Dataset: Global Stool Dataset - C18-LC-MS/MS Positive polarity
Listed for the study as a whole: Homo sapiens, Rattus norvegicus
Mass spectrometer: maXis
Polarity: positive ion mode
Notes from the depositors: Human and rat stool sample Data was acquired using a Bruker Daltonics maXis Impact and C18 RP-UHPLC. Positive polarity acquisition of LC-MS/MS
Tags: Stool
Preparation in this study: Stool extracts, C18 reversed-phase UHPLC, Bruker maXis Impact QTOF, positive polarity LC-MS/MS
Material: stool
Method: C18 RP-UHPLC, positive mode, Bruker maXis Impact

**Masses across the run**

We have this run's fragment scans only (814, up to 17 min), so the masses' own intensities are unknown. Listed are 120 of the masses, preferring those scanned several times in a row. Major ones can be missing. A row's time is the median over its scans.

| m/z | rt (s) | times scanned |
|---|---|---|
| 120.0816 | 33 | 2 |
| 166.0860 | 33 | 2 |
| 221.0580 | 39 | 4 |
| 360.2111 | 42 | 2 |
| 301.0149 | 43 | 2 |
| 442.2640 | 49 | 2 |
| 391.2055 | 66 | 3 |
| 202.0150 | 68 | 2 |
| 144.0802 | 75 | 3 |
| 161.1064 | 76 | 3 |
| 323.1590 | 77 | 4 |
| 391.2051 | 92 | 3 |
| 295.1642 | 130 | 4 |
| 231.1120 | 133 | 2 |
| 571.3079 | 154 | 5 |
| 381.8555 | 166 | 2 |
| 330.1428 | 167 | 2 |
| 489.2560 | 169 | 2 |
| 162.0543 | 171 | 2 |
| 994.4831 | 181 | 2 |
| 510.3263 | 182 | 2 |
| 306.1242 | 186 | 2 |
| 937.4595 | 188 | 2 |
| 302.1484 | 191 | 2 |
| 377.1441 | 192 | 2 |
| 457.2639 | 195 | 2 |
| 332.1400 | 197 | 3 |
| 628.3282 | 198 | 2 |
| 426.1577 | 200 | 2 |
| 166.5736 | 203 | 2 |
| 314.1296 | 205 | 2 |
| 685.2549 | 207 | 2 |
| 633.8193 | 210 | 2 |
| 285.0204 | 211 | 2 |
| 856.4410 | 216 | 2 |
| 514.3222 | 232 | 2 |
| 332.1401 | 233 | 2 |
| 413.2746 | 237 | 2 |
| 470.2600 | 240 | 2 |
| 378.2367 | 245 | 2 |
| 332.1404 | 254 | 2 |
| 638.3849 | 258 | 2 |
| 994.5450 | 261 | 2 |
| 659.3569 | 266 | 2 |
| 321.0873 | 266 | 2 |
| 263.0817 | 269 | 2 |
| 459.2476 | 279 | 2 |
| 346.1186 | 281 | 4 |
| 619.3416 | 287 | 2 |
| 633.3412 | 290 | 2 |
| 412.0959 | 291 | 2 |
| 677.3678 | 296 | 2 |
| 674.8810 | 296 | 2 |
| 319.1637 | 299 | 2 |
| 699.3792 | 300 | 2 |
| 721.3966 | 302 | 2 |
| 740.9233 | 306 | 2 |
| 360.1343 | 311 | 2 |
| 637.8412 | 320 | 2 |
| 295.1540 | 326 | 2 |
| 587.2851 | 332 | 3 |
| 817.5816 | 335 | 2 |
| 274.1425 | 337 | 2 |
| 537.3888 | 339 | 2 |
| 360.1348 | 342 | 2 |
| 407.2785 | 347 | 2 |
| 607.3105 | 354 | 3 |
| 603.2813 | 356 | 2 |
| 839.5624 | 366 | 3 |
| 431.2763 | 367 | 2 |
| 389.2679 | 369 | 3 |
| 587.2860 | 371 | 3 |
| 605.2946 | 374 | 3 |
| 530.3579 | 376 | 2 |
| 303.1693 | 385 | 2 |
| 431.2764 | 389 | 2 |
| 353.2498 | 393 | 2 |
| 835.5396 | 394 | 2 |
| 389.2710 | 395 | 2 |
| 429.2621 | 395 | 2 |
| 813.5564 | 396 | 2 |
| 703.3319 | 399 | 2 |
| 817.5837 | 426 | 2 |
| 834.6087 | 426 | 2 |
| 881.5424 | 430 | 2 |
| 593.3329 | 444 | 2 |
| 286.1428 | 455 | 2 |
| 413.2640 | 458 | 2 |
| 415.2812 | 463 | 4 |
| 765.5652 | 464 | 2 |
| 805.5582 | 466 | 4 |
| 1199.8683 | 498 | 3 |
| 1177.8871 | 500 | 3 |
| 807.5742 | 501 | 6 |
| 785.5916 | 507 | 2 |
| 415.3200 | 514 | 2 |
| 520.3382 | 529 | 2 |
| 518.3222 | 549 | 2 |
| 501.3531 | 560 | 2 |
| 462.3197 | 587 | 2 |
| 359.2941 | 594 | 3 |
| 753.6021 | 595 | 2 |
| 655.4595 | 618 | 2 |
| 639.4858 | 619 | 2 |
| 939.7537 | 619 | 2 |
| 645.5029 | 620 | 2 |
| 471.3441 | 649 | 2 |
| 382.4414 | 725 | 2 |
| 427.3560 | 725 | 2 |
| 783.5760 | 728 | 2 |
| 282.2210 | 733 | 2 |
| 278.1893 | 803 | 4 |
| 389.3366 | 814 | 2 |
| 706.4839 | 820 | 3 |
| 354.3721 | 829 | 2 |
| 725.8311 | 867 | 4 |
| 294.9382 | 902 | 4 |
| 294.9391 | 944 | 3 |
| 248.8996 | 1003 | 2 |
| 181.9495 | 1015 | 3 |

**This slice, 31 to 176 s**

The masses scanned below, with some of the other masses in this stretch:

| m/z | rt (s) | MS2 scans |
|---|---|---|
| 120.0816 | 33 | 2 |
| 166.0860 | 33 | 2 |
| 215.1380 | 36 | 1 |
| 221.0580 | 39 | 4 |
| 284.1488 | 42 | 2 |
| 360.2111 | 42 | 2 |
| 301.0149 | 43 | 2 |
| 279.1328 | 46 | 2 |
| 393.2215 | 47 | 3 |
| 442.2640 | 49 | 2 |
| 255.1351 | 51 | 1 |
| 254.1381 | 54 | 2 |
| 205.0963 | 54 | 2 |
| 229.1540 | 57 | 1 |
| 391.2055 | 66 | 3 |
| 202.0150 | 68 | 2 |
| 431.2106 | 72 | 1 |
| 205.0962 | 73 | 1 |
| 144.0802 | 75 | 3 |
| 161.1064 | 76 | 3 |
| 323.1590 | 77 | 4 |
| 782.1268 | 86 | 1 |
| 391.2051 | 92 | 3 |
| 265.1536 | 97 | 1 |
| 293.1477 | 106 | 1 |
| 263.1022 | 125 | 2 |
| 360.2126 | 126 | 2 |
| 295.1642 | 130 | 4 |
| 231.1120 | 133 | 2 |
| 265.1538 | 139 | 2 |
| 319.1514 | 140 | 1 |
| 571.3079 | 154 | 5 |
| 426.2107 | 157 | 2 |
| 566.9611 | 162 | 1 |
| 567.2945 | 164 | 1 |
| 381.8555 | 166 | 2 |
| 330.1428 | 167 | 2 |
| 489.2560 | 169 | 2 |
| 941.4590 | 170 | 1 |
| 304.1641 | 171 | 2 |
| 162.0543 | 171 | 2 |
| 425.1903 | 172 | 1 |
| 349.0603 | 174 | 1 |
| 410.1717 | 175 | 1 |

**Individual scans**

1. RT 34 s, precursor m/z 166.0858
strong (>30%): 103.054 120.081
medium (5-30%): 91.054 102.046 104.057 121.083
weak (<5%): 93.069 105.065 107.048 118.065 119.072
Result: C9H11NO2, seen as [M+H]+. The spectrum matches Phenylalanine, NC(Cc1ccccc1)C(=O)O (MSI level 2). Compound class: Organic acids and derivatives > Carboxylic acids and derivatives.
Fragment ions: 91.054 C7H7+ benzyl/tropylium; 93.069 C7H9+; 103.054 C8H7+; 107.048 C7H7O+; 118.065 C8H8N+; 120.081 C8H10N+ phenylalanine immonium

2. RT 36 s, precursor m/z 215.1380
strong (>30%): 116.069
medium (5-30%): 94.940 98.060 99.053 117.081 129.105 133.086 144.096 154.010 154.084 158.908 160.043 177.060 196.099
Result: Best ion formula, uncertain: C10H19N2O3+. Much of the strong signal is not assigned to this ion.

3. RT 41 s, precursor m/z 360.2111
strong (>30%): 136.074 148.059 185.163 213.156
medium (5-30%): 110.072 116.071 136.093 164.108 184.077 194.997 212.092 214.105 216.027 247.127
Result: Likely formula C16H29N3O6 ([M+H]+, ion C16H30N3O6+). A better scan would help confirm this.
Fragment ions: 116.071 C5H10NO2+; 136.074 C8H10NO+; 148.059 C5H10NO4+; 185.163 C10H21N2O+; 212.092 C10H14NO4+; 247.127 C10H19N2O5+

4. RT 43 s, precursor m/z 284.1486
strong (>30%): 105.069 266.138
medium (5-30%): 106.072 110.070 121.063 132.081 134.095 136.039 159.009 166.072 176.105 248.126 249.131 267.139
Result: Likely formula C14H21NO5 ([M+H]+, ion C14H22NO5+).
Fragment ions: 105.069 C8H9+; 121.063 C8H9O+; 132.081 C9H10N+; 136.039 C7H6NO2+; 176.105 C11H14NO+; 248.126 C14H18NO3+; 266.138 C14H20NO4+
Possible structures for C14H21NO5 [M+H]+ (probability): 3,4,5,6-tetrahydroxy-2-(2-phenylethylamino)hexanal, O=CC(NCCc1ccccc1)C(O)C(O)C(O)CO, p=14%; OCC1OC(O)(CNCCc2ccccc2)C(O)C1O (in silico), p=5%; OC1COC(O)(CNCCc2ccccc2)C(O)C1O (in silico), p=5%; OCC1(O)OC(CNCCc2ccccc2)C(O)C1O, p=3%; none of these, p=73%

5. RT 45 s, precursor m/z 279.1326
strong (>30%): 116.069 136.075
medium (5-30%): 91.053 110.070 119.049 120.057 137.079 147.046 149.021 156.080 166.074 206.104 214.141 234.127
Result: Likely formula C14H18N2O4 ([M+H]+, ion C14H19N2O4+). Likely class: Carboxylic acids and derivatives.
Fragment ions: 91.053 C7H7+; 119.049 C8H7O+; 136.075 C8H10NO+; 156.080 C11H10N+
Possible structures for C14H18N2O4 [M+H]+ (probability): tyrosyl-proline, NC(Cc1ccc(O)cc1)C(=O)N1CCCC1C(=O)O, p=10%; none of these, p=90%

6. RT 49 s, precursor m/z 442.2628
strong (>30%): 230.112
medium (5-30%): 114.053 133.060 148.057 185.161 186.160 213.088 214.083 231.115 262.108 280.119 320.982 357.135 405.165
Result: Best ion formula, uncertain: C20H36N5O6+. A better scan would help confirm this.
Fragment ions: 114.053 C5H8NO2+; 133.060 C4H9N2O3+; 186.160 C9H20N3O+; 230.112 C9H16N3O4+

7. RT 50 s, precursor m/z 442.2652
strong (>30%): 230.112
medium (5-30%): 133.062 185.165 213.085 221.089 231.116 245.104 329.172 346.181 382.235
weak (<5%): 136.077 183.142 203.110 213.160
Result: Best ion formula, uncertain: C20H36N5O6+.
Fragment ions: 133.062 C7H7N3+•; 185.165 C10H21N2O+; 230.112 C9H16N3O4+

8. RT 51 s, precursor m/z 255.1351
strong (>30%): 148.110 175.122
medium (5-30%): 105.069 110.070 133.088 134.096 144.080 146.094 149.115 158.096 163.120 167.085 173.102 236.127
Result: Best ion formula, uncertain: C12H19N2O4+. A better scan would help confirm this.
Fragment ions: 105.069 C8H9+; 133.088 C9H11N+•; 134.096 C9H12N+; 144.080 C10H10N+; 148.110 C10H14N+; 158.096 C11H12N+; 175.122 C11H15N2+

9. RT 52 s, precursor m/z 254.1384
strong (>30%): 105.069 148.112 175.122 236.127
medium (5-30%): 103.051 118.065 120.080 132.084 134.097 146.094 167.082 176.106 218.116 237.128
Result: Likely formula C13H19NO4 ([M+H]+, ion C13H20NO4+).
Fragment ions: 105.069 C8H9+; 118.065 C8H8N+; 120.080 C8H10N+; 148.112 C10H14N+; 176.106 C11H14NO+; 218.116 C13H16NO2+; 236.127 C13H18NO3+
Possible structures for C13H19NO4 [M+H]+ (probability): CCN1C=C(C(=O)OC)C2CC=C(CO)C2C1O (in silico), p=6%; methyl 3-[bis(2-hydroxyethyl)amino]-4-methylbenzoate, COC(=O)c1ccc(C)c(N(CCO)CCO)c1, p=5%; none of these, p=89%

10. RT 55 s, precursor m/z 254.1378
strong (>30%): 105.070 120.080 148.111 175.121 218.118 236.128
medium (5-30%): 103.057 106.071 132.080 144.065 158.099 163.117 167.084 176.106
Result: Likely formula C13H19NO4 ([M+H]+, ion C13H20NO4+).
Fragment ions: 105.070 C8H9+; 120.080 C8H10N+; 132.080 C9H10N+; 144.065 C6H10NO3+; 148.111 C10H14N+; 176.106 C11H14NO+; 236.128 C13H18NO3+

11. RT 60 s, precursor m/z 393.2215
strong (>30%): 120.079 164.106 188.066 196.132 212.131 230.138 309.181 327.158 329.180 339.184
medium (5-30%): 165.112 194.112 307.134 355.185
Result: Likely formula C17H32N2O8 ([M+H]+, ion C17H33N2O8+). Likely class: Carboxylic acids and derivatives. A better scan would help confirm this.
Fragment ions: 120.079 C8H10N+; 164.106 C10H14NO+; 165.112 C7H17O4+; 196.132 C11H18NO2+; 212.131 C14H16N2+•; 230.138 C11H20NO4+; 309.181 C16H25N2O4+; 329.180 C16H27NO6+•

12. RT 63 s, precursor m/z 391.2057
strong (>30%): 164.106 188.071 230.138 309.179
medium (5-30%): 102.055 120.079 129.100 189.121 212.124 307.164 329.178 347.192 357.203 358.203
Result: Likely formula C17H30N2O8 ([M+H]+, ion C17H31N2O8+). Likely class: Carboxylic acids and derivatives. A better scan would help confirm this.
Fragment ions: 102.055 C4H8NO2+; 120.079 C8H10N+; 164.106 C10H14NO+; 189.121 C8H17N2O3+; 230.138 C11H20NO4+; 307.164 C16H23N2O4+; 309.179 C16H25N2O4+
Possible structures for C17H30N2O8 [M+H]+ (probability): CC(C)CC(NCC(=O)C(O)C(O)C(O)CO)C(=O)N1CCCC1C(=O)O (in silico), p=10%; CCC(C)C(NCC(=O)C(O)C(O)C(O)CO)C(=O)N1CCCC1C(=O)O (in silico), p=3%; none of these, p=87%

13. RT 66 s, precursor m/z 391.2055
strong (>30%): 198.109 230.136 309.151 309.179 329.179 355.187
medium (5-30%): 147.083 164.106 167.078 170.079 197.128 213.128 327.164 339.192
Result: Likely formula C17H30N2O8 ([M+H]+, ion C17H31N2O8+). Likely class: Carboxylic acids and derivatives. A better scan would help confirm this.
Fragment ions: 164.106 C10H14NO+; 170.079 C8H12NO3+; 197.128 C10H17N2O2+; 213.128 C15H17O+; 230.136 C11H20NO4+; 309.151 C13H25O8+; 309.179 C16H25N2O4+; 327.164 C16H25NO6+•
Possible structures for C17H30N2O8 [M+H]+ (probability): CC(C)CC(NCC(=O)C(O)C(O)C(O)CO)C(=O)N1CCCC1C(=O)O (in silico), p=10%; CCC(C)C(NCC(=O)C(O)C(O)C(O)CO)C(=O)N1CCCC1C(=O)O (in silico), p=3%; none of these, p=87%

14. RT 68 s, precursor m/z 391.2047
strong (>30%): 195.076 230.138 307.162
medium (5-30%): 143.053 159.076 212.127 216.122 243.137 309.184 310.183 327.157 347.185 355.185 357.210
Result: Best ion formula, uncertain: C17H31N2O8+. A better scan would help confirm this.

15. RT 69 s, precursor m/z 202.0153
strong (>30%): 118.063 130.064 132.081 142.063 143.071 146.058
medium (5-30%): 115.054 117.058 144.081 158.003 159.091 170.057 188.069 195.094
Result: No formula scored well. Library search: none.

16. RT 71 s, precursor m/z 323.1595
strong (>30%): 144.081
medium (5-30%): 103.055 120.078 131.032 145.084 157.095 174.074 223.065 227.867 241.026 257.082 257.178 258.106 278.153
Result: Likely formula C16H22N2O5 ([M+H]+, ion C16H23N2O5+).
Fragment ions: 131.032 C5H7O4+; 144.081 C10H10N+; 174.074 C7H12NO4+

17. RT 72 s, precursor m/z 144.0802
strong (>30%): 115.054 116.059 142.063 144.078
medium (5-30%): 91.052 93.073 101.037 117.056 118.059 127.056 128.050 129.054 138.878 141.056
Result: Ion formula C10H10N+; adduct and structure open. A better scan would help confirm this.

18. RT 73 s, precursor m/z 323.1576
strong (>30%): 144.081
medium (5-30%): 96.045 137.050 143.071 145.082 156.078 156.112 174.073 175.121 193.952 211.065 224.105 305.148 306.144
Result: Best ion formula, uncertain: C16H23N2O5+. A better scan would help confirm this.

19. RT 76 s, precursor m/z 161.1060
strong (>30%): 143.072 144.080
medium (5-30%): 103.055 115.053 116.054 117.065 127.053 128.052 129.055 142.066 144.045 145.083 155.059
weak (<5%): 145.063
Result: [M+H]+ of C10H12N2, probably Tryptamine, NCCc1c[nH]c2ccccc12. Likely class: Indoles and derivatives.
Fragment ions: 103.055 C8H7+; 115.053 C9H7+; 143.072 C10H9N+•; 144.080 C10H10N+
Possible structures for C10H12N2 [M+H]+ (probability): Tryptamine, NCCc1c[nH]c2ccccc12, p=82%; none of these, p=18%

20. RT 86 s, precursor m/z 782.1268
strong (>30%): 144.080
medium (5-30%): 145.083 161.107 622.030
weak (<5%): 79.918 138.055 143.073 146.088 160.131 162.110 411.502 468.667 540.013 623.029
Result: By mass alone: 161.107 C10H13N2+, 144.080 C10H10N+. No formula scored well. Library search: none.

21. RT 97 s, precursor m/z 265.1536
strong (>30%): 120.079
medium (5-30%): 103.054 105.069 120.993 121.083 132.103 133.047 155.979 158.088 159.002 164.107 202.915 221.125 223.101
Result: Likely formula C14H20N2O3 ([M+H]+, ion C14H21N2O3+). Likely class: Carboxylic acids and derivatives.
Fragment ions: 103.054 C8H7+; 105.069 C8H9+; 120.079 C8H10N+

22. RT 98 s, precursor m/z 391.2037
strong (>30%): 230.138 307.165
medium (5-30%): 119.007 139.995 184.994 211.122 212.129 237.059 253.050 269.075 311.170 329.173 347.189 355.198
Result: No formula scored well. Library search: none.

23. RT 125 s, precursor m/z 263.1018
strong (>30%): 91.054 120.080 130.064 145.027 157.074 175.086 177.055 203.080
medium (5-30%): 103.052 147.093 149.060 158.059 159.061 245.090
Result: [M+H]+ of C13H14N2O4; a weak lead is O=C(O)CC1NC(=O)C(Cc2ccccc2)NC1=O or something close to it. Likely class: Carboxylic acids and derivatives.
Fragment ions: 91.054 C7H7+; 120.080 C8H10N+; 130.064 C9H8N+; 145.027 C9H5O2+; 157.074 C10H9N2+; 158.059 C10H8NO+; 175.086 C10H11N2O+; 203.080 C11H11N2O2+; 245.090 C13H13N2O3+

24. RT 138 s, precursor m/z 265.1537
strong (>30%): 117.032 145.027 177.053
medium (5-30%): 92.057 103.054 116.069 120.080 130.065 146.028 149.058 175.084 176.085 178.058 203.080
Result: [M+H]+ of C14H20N2O3, probably Feruloylputrescine, COc1cc(C=CC(=O)NCCCCN)ccc1O. Likely class: Cinnamic acids and derivatives.
Fragment ions: 103.054 C8H7+; 116.069 C5H10NO2+; 117.032 C8H5O+; 120.080 C8H10N+; 130.065 C9H8N+; 145.027 C9H5O2+; 149.058 C9H9O2+; 177.053 C10H9O3+ feruloyl acylium; 203.080 C11H11N2O2+
Possible structures for C14H20N2O3 [M+H]+ (probability): Feruloylputrescine, COc1cc(C=CC(=O)NCCCCN)ccc1O, p=78%; 4,4-diamino-1-(4-hydroxy-3-methoxyphenyl)hept-1-en-3-one, CCCC(N)(N)C(=O)C=Cc1ccc(O)c(OC)c1, p=3%; none of these, p=19%

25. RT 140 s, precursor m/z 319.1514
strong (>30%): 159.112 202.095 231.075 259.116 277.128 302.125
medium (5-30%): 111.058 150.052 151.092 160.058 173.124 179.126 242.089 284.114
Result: Best ion formula, uncertain: C14H19N6O3+. A better scan would help confirm this.
Fragment ions: 150.052 C6H6N4O+•; 159.112 C7H15N2O2+; 231.075 C12H11N2O3+; 242.089 C11H10N6O+•; 259.116 C13H15N4O2+; 277.128 C13H17N4O3+; 284.114 C14H14N5O2+

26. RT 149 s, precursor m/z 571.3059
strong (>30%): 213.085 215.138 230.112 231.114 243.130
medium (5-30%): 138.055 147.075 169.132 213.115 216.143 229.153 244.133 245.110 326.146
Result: Likely formula C25H42N6O9 ([M+H]+, ion C25H43N6O9+). Likely class: Polypeptides. A better scan would help confirm this.
Fragment ions: 138.055 C7H8NO2+; 147.075 C5H11N2O3+; 169.132 C9H17N2O+; 213.085 C9H13N2O4+; 215.138 C10H19N2O3+; 229.153 C11H21N2O3+; 230.112 C9H16N3O4+; 243.130 C6H19N4O6+; 245.110 C8H15N5O4+•
Possible structures for C25H42N6O9 [M+H]+ (probability): CCC(C)C(NC(=O)C(N)CCC(=O)O)C(=O)NC(C(=O)N1CCCC1C(=O)NC(CC(N)=O)C(=O)O)C(C)C, p=44%; none of these, p=56%

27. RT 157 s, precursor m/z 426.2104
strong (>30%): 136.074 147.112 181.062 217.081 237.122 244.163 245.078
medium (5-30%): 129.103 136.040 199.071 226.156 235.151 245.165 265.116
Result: By mass alone: 147.112 C6H15N2O2+. No formula scored well. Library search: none.

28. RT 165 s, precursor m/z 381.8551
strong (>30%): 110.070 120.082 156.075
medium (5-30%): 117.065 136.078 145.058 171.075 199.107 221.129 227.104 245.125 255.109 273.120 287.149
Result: By mass alone: 171.075 C7H11N2O3+, 156.075 C6H10N3O2+, 117.065 C4H9N2O2+, 110.070 C5H8N3+. Often a marker: 110.070 (histidine immonium); isomers are possible. No formula scored well. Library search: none.

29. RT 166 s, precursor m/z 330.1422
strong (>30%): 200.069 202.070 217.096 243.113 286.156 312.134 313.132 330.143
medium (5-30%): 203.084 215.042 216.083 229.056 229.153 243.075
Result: Best ion formula, uncertain: C17H20N3O4+. A better scan would help confirm this.

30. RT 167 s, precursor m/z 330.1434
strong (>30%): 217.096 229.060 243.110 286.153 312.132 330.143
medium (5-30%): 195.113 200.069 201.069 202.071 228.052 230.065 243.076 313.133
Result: Likely formula C17H19N3O4 ([M+H]+, ion C17H20N3O4+).
Fragment ions: 195.113 C10H15N2O2+; 200.069 C12H10NO2+; 201.069 C16H9+; 202.071 C11H10N2O2+•; 217.096 C12H13N2O2+; 228.052 C12H8N2O3+•; 229.060 C12H9N2O3+; 243.076 C13H11N2O3+; 243.110 C14H15N2O2+; 286.153 C16H20N3O2+; 312.132 C17H18N3O3+; 330.143 precursor
Possible structures for C17H19N3O4 [M+H]+ (probability): O=C(O)c1cn(C2CC2)c2cc(N3CCNCC3)c(O)cc2c1=O, p=13%; O=C(O)c1ccccc1N=Nc1ccc(N(CCO)CCO)cc1, p=12%; O=C(O)c1cn(C2CC2)c2cc(N3CCNCC3)cc(O)c2c1=O (in silico), p=6%; none of these, p=69%

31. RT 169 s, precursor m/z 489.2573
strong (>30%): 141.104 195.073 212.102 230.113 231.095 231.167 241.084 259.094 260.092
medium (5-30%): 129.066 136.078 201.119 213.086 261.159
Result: Best ion formula, uncertain: C21H37N4O9+. A better scan would help confirm this.
Fragment ions: 129.066 C5H9N2O2+; 212.102 C9H14N3O3+; 213.086 C9H13N2O4+; 230.113 C9H16N3O4+; 231.095 C9H15N2O5+; 241.084 C15H13O3+; 259.094 C15H15O4+; 260.092 C14H14NO4+; 261.159 C15H21N2O2+

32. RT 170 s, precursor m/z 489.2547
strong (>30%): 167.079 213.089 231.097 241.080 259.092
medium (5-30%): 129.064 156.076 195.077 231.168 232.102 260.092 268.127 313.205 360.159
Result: Best ion formula, uncertain: C21H37N4O9+.
Fragment ions: 156.076 C6H10N3O2+; 195.077 C12H9N3+•; 213.089 C14H13O2+; 231.097 C9H15N2O5+; 231.168 C11H23N2O3+; 241.080 C10H13N2O5+; 259.092 C10H15N2O6+; 260.092 C17H12N2O+•; 268.127 C12H18N3O4+; 313.205 C11H29N4O6+

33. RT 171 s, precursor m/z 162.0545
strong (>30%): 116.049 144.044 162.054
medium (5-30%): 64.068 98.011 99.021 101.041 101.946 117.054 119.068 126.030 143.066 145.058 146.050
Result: Likely formula C9H7NO2 ([M+H]+, ion C9H8NO2+). A better scan would help confirm this.
Fragment ions: 116.049 C8H6N+; 144.044 C9H6NO+; 162.054 precursor
Possible structures for C9H7NO2 [M+H]+ (probability): 2,4-Quinolinediol, Oc1cc(O)c2ccccc2n1, p=23%; 3-(hydroxymethyl)indol-2-one, O=C1N=c2ccccc2=C1CO, p=4%; none of these, p=73%

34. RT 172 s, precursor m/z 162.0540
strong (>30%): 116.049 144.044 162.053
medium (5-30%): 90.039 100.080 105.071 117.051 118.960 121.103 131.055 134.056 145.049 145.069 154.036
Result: Likely formula C9H7NO2 ([M+H]+, ion C9H8NO2+). A better scan would help confirm this.
Fragment ions: 116.049 C8H6N+; 144.044 C9H6NO+; 162.053 precursor
Possible structures for C9H7NO2 [M+H]+ (probability): 2,8-Quinolinediol, O=c1ccc2cccc(O)c2[nH]1, p=6%; 3-hydroxy-1H-quinolin-2-one, O=c1[nH]c2ccccc2cc1O, p=4%; Quinoline-4,8-diol, Oc1ccnc2c(O)cccc12, p=3%; none of these, p=87%

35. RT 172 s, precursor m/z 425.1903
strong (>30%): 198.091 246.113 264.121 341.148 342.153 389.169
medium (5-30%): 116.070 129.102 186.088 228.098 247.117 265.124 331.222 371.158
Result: Likely formula C20H28N2O8 ([M+H]+, ion C20H29N2O8+). Likely class: Carboxylic acids and derivatives.
Fragment ions: 116.070 C5H10NO2+; 129.102 C6H13N2O+; 198.091 C13H12NO+; 228.098 C11H16O5+•; 246.113 C17H14N2+•; 247.117 C11H19O6+; 264.121 C14H18NO4+; 341.148 C19H21N2O4+; 342.153 C16H24NO7+; 371.158 C20H23N2O5+; 389.169 C20H25N2O6+
Possible structures for C20H28N2O8 [M+H]+ (probability): O=C(CNC(Cc1ccccc1)C(=O)N1CCCC1C(=O)O)C(O)C(O)C(O)CO (in silico), p=19%; O=C(O)C1CCCN1C(=O)C(Cc1ccccc1)NCC1(O)OC(CO)C(O)C1O (in silico), p=4%; none of these, p=77%

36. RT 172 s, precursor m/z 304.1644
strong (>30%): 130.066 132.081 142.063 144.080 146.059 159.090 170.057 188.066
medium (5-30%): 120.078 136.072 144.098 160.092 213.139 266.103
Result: Likely formula C16H21N3O3 ([M+H]+, ion C16H22N3O3+).

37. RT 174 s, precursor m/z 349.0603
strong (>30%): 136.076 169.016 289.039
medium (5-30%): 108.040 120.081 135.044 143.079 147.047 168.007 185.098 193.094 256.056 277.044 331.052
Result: Best ion formula, uncertain: C14H13N4O5S+. A better scan would help confirm this.

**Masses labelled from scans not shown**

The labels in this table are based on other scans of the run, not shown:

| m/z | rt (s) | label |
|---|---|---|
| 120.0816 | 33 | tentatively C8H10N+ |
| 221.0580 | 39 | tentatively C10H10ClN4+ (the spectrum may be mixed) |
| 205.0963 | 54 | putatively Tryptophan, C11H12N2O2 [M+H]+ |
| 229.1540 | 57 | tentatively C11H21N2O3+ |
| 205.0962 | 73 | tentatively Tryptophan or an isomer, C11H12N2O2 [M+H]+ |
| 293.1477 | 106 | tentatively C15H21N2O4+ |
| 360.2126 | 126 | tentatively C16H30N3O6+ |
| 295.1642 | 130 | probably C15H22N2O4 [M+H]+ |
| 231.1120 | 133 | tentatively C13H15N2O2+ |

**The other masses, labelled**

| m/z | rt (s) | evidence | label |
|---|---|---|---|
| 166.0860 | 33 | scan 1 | putatively Phenylalanine, C9H11NO2 [M+H]+ |
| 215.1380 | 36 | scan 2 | tentatively C10H19N2O3+ (the spectrum may be mixed) |
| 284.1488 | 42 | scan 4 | probably C14H21NO5 [M+H]+ |
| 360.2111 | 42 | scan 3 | probably C16H29N3O6 [M+H]+ |
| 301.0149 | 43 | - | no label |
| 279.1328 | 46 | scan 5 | probably C14H18N2O4 [M+H]+ |
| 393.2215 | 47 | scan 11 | probably C17H32N2O8 [M+H]+ |
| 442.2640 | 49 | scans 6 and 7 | tentatively C20H36N5O6+ |
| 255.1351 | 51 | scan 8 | tentatively C12H19N2O4+ |
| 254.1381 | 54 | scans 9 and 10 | probably C13H19NO4 [M+H]+ |
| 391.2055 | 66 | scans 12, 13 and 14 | probably C17H30N2O8 [M+H]+ |
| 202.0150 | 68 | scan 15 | no label |
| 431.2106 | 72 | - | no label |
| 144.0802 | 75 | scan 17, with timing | probably [M+H-NH3]+ of the molecule that gives 161.1064 (likely Tryptamine) |
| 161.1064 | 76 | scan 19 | likely Tryptamine, C10H12N2 [M+H]+ |
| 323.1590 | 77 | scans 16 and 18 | probably C16H22N2O5 [M+H]+ |
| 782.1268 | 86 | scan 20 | no label |
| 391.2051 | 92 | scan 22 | no label |
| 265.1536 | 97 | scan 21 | probably C14H20N2O3 [M+H]+ |
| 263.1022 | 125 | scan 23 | tentatively O=C(O)CC1NC(=O)C(Cc2ccccc2)NC1=O or an isomer, C13H14N2O4 [M+H]+ |
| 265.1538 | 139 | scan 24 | likely Feruloylputrescine, C14H20N2O3 [M+H]+ |
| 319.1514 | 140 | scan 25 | tentatively C14H19N6O3+ |
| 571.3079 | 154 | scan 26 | probably C25H42N6O9 [M+H]+ |
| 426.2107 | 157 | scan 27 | no label |
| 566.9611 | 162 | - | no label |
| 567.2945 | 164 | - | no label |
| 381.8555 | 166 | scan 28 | no label |
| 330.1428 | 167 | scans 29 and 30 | probably C17H19N3O4 [M+H]+ |
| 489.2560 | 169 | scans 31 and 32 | tentatively C21H37N4O9+ |
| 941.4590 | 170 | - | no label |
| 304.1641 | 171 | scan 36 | probably C16H21N3O3 [M+H]+ |
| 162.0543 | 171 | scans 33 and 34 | probably C9H7NO2 [M+H]+ |
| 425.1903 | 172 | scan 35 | probably C20H28N2O8 [M+H]+ |
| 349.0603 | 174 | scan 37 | tentatively C14H13N4O5S+ |
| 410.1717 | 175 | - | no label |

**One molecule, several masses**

- At 76 s, 2 masses probably come from one molecule, likely Tryptamine (C10H12N2): 161.1064 [M+H]+ and 144.0802 [M+H-NH3]+.